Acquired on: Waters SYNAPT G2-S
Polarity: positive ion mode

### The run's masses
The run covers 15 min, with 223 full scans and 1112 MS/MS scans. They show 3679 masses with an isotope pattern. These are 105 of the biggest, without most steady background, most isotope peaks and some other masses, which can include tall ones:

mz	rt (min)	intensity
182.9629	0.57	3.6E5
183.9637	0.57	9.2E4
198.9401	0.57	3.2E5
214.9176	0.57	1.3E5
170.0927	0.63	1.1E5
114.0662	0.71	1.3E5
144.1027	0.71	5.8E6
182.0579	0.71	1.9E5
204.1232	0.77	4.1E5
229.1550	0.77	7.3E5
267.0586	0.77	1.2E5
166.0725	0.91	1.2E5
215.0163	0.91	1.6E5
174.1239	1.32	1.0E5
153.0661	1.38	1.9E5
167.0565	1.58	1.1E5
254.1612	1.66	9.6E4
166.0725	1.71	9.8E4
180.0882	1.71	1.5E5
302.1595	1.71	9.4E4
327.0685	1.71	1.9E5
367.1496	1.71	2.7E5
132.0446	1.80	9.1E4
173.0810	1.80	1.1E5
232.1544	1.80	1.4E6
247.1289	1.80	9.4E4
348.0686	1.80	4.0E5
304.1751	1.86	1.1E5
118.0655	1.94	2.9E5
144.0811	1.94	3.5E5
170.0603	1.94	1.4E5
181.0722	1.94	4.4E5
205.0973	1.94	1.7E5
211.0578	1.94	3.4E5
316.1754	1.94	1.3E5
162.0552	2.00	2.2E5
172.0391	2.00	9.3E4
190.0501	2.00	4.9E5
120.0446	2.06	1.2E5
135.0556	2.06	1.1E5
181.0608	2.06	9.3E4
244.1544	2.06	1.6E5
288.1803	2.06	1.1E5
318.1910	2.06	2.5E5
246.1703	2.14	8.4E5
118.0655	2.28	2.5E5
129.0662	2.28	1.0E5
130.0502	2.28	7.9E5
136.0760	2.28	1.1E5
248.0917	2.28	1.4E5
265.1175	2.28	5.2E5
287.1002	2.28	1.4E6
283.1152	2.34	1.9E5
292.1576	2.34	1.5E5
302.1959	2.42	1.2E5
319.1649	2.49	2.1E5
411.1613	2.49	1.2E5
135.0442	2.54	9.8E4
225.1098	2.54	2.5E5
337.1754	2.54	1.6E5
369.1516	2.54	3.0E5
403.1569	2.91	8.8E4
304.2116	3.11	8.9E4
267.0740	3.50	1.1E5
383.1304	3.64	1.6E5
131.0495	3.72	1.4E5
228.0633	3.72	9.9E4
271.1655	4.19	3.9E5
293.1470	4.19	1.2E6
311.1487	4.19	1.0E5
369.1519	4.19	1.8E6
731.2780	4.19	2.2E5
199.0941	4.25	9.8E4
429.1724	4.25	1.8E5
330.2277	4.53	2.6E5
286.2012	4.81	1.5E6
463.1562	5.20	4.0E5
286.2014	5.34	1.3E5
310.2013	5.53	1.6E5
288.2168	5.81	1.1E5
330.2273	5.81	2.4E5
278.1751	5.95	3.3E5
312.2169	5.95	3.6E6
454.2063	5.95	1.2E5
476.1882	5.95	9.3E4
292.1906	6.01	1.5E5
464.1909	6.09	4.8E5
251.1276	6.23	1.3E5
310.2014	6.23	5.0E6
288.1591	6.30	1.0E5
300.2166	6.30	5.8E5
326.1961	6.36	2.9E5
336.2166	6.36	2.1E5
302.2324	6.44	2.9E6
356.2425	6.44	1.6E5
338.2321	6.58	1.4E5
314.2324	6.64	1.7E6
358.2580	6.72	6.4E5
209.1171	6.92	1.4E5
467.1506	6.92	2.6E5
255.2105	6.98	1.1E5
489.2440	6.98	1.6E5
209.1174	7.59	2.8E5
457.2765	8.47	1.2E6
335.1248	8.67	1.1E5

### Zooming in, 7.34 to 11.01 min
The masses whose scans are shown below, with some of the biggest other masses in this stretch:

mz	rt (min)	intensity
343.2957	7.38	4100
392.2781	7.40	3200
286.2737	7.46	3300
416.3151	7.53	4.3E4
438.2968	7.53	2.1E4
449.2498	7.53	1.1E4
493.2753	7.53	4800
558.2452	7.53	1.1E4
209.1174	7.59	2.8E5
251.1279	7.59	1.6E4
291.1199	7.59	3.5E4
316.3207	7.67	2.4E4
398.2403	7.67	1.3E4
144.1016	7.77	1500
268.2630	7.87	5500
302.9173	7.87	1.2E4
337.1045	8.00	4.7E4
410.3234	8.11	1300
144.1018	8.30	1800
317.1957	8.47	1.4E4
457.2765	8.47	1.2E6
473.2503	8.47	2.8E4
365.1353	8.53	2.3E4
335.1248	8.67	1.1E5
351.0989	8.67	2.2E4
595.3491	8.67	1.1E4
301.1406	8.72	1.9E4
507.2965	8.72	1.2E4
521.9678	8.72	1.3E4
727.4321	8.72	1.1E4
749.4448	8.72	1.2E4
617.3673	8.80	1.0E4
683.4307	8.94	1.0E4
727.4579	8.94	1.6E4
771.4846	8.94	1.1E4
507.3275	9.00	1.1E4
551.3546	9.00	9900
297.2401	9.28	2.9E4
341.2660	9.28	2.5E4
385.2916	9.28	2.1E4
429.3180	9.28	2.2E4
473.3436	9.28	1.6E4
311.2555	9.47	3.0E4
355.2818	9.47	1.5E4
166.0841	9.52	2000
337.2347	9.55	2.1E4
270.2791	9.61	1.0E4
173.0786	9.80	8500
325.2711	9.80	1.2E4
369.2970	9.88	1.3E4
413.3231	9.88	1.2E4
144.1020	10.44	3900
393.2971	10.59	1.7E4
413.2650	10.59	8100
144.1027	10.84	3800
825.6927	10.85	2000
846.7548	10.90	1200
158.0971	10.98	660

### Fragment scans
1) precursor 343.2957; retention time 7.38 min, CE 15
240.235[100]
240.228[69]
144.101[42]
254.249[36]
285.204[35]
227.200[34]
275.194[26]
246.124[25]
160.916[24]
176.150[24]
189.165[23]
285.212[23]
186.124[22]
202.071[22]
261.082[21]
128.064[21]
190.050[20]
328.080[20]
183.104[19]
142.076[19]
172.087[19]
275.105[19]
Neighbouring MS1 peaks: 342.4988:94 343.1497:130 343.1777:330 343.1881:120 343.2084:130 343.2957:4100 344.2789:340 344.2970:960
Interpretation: Tentative composition C19H39N2O3+. This scan alone may not settle the call. Some main peaks are unassigned, so the spectrum may be mixed.

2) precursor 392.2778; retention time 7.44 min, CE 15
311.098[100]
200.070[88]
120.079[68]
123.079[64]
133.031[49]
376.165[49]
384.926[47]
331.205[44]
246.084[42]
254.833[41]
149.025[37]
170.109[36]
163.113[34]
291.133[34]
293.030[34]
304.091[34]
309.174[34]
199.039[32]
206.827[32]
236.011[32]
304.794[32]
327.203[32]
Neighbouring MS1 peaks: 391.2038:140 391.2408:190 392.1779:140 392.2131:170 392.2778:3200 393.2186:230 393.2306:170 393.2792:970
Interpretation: Tentative composition C23H38NO4+. This scan alone may not settle the call. Some main peaks are unassigned, so the spectrum may be mixed.

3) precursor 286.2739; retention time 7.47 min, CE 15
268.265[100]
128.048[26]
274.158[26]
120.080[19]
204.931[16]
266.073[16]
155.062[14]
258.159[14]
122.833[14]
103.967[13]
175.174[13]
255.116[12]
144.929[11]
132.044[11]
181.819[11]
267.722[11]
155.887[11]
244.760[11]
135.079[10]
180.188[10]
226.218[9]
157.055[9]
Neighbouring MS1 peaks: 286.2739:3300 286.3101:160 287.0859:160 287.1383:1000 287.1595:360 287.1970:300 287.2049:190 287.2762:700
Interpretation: Tentative composition C17H36NO2+. Some main peaks are unassigned, so the spectrum may be mixed.

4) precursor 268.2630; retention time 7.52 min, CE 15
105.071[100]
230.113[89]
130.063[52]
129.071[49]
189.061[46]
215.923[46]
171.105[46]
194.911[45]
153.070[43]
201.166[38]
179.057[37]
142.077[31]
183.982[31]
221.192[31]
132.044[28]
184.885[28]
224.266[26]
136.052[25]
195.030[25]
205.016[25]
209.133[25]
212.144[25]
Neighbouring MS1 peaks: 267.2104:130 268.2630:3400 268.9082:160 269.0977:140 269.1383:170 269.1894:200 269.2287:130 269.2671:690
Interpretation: Tentative composition C17H34NO+. This ion alone may not settle the call. Some main peaks are unassigned, so the spectrum may be mixed.

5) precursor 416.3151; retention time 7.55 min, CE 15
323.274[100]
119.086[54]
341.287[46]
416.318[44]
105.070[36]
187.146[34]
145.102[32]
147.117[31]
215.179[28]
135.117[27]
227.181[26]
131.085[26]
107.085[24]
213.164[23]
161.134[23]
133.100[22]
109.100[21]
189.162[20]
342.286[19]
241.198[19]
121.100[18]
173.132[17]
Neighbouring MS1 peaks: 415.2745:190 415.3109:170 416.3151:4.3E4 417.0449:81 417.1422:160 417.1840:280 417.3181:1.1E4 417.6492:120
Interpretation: The ion is C26H42NO3+. Confidence 1.00.
Assigned peaks:
- 105.070 C8H9+
- 107.085 C8H11+
- 109.100 C8H13+
- 119.086 C9H11+
- 121.100 C9H13+
- 131.085 C10H11+
- 135.117 C10H15+
- 145.102 C11H13+
- 147.117 C11H15+
- 161.134 C12H17+
- 173.132 C13H17+
- 213.164 C16H21+
- 215.179 C16H23+
- 227.181 C17H23+ loss of C9H19NO3
- 323.274 C24H35+ loss of C2H7NO3
- 341.287 C24H37O+ loss of C2H5NO2
- 416.318 C26H42NO3+ (precursor)

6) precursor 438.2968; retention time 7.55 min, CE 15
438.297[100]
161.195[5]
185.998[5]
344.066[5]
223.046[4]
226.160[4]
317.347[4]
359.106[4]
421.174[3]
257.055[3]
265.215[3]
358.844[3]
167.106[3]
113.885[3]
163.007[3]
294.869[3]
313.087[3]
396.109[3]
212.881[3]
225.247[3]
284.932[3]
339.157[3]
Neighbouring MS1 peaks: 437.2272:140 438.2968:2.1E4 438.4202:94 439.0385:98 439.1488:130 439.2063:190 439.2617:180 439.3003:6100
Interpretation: The ion is C26H41NNaO3+. This ion alone may not settle the call.

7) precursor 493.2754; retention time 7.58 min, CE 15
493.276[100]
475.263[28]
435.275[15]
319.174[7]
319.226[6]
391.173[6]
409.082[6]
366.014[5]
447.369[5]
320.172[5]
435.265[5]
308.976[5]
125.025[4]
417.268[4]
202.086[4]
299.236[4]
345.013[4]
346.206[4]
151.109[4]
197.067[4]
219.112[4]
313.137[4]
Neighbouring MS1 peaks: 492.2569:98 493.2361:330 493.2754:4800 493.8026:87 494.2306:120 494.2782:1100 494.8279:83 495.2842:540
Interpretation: Mass differences fit H2O to 475.263.

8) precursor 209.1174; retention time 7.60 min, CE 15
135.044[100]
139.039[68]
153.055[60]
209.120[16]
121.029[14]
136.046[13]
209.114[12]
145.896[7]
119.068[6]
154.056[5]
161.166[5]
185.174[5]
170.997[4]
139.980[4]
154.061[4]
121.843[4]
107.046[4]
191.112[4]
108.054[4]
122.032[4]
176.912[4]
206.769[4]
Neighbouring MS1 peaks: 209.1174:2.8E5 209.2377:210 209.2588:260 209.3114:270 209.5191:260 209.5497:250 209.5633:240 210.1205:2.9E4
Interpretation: The ion is C12H17O3+. This scan alone may not settle the call. Confidence 0.94.
Assigned peaks:
- 121.029 C7H5O2+ loss of C5H12O
- 135.044 C8H7O2+ loss of C4H10O
- 139.039 C7H7O3+ loss of C5H10
- 153.055 C8H9O3+ loss of C4H8
- 209.120 C12H17O3+ (precursor)

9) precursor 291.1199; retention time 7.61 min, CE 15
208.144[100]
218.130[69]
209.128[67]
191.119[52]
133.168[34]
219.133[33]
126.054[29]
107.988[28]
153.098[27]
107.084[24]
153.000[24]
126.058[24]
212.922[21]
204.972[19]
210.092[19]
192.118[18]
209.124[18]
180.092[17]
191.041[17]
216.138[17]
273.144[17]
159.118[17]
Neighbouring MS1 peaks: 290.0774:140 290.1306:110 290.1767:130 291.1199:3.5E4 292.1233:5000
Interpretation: Tentative composition C14H20NaO5+. Some main peaks are unassigned, so the spectrum may be mixed.

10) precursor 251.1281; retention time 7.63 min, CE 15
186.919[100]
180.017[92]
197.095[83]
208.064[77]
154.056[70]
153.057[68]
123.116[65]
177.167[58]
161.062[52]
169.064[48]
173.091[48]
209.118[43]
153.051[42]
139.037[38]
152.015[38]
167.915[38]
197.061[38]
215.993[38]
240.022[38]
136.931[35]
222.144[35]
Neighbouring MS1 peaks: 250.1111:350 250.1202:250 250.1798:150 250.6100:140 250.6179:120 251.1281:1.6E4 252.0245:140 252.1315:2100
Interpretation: Tentative composition C14H19O4+. This scan alone may not settle the call. Some main peaks are unassigned, so the spectrum may be mixed.

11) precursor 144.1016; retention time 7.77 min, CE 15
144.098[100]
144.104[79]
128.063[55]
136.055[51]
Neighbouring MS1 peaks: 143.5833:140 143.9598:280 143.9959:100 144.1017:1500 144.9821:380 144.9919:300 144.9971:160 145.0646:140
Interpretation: The ion is C7H14NO2+. This scan alone may not settle the call. The spectrum may be mixed.

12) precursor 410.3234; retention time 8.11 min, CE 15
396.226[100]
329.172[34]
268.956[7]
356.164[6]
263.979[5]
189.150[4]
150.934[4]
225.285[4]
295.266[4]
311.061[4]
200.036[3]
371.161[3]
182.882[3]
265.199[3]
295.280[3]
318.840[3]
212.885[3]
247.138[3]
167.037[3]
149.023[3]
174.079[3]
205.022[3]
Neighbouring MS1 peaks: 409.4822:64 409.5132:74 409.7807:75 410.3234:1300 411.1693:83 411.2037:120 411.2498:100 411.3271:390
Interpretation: Tentative composition C22H45NNaO4+. This ion alone may not settle the call. Some main peaks are unassigned, so the spectrum may be mixed.

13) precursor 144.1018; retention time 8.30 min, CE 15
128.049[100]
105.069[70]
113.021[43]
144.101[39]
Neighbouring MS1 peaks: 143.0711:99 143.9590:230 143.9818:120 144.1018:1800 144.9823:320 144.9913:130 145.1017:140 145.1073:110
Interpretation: The ion is C7H14NO2+. Some main peaks are unassigned, so the spectrum may be mixed. The spectrum may be mixed.

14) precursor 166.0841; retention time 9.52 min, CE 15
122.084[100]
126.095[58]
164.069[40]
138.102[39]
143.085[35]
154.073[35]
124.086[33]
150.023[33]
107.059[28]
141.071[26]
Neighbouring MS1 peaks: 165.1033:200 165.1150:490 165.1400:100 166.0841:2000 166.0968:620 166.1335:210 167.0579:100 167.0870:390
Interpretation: Tentative composition C7H13NNaO2+. This ion alone may not settle the call. Some main peaks are unassigned, so the spectrum may be mixed.

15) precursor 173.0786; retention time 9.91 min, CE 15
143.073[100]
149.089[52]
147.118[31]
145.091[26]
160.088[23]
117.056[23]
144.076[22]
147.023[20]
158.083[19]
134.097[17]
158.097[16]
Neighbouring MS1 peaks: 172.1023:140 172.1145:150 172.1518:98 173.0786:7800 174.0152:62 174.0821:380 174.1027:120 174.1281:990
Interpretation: No confident match or formula.

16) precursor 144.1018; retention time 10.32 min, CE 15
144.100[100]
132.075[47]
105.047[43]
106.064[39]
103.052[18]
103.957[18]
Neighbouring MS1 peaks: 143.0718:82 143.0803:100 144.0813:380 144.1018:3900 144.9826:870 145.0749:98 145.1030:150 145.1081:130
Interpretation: Tentative composition C7H14NO2+.

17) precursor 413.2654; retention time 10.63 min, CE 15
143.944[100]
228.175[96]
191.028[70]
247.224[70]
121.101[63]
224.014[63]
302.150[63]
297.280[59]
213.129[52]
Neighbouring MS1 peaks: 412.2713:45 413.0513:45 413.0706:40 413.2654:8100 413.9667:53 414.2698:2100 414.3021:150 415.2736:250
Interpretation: The ion is C24H38NaO4+. This scan alone may not settle the call. Some main peaks are unassigned, so the spectrum may be mixed.

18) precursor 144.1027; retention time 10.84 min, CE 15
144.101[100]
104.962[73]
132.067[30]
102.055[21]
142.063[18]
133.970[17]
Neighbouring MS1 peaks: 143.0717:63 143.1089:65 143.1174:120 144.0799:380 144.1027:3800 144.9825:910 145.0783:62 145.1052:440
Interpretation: Tentative composition C7H14NO2+. This scan alone may not settle the call.

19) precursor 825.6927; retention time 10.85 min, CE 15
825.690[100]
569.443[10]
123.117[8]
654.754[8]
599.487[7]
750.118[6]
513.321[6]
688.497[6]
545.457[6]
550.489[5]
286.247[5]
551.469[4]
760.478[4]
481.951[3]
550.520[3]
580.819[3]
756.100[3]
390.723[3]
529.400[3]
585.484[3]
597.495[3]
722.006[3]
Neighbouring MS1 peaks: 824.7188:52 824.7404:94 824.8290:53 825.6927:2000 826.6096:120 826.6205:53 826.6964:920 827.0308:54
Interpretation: Tentative composition C51H94NaO6+. This ion alone may not settle the call.

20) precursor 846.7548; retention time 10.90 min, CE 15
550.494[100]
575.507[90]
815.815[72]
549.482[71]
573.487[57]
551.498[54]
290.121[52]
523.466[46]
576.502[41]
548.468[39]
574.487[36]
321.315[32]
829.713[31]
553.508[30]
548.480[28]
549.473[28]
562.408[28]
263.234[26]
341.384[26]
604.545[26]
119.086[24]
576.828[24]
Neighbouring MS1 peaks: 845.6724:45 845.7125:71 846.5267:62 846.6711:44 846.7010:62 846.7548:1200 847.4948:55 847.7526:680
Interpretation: The ion is C53H100NO6+.

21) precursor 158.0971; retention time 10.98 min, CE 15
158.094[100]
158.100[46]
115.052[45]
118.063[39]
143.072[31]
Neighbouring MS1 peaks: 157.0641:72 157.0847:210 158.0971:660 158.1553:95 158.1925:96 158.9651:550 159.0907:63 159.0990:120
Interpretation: C11H12N+; most likely C11H11N as [M+H]+. No structure assigned.

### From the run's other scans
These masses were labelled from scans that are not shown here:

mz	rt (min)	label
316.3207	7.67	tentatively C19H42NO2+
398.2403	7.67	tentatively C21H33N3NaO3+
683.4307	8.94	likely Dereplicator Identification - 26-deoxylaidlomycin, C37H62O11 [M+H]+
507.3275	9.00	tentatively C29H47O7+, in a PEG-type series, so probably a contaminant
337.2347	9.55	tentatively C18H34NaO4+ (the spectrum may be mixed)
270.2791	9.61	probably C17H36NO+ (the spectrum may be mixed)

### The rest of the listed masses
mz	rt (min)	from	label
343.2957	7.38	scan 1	tentatively C19H39N2O3+ (the spectrum may be mixed)
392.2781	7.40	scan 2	tentatively C23H38NO4+ (the spectrum may be mixed)
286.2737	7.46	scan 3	tentatively C17H36NO2+ (the spectrum may be mixed)
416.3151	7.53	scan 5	C26H42NO3+
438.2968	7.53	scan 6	probably C26H41NNaO3+
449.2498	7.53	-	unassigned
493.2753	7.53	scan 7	unassigned
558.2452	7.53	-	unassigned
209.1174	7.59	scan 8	probably C12H17O3+
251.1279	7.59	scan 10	tentatively C14H19O4+ (the spectrum may be mixed)
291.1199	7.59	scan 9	tentatively C14H20NaO5+ (the spectrum may be mixed)
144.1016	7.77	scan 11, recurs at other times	probably C7H14NO2+ (the spectrum may be mixed) (perhaps background, or a peak's tail)
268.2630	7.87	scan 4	tentatively C17H34NO+ (the spectrum may be mixed)
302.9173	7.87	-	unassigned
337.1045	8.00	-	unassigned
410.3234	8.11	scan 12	tentatively C22H45NNaO4+ (the spectrum may be mixed)
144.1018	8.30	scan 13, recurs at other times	probably C7H14NO2+ (the spectrum may be mixed) (perhaps background, or a peak's tail)
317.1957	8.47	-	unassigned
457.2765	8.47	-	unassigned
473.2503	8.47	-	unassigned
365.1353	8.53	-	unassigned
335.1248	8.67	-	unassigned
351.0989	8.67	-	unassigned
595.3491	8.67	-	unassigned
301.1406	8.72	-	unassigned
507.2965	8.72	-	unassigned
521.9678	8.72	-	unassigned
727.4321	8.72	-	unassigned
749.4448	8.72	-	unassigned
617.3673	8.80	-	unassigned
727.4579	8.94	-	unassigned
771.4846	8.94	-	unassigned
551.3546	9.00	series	likely a PEG-type polymer or detergent, one of a series with steps of C2H4O
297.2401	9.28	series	likely a PEG-type polymer or detergent, one of a series with steps of C2H4O
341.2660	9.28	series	likely a PEG-type polymer or detergent, one of a series with steps of C2H4O
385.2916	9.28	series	likely a PEG-type polymer or detergent, one of a series with steps of C2H4O
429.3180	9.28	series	likely a PEG-type polymer or detergent, one of a series with steps of C2H4O
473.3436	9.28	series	likely a PEG-type polymer or detergent, one of a series with steps of C2H4O
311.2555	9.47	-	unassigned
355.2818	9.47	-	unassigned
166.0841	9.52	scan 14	tentatively C7H13NNaO2+ (the spectrum may be mixed)
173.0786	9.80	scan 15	unassigned
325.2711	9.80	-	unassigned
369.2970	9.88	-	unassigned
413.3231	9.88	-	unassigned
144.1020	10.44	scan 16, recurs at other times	tentatively C7H14NO2+ (perhaps background, or a peak's tail)
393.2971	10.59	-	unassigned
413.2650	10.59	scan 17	probably C24H38NaO4+ (the spectrum may be mixed)
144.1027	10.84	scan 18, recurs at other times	tentatively C7H14NO2+ (perhaps background, or a peak's tail)
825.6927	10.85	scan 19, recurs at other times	tentatively C51H94NaO6+ (perhaps background, or a peak's tail)
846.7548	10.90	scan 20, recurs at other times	probably C53H100NO6+ (perhaps background, or a peak's tail)
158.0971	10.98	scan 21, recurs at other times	probably C11H11N [M+H]+ (perhaps background, or a peak's tail)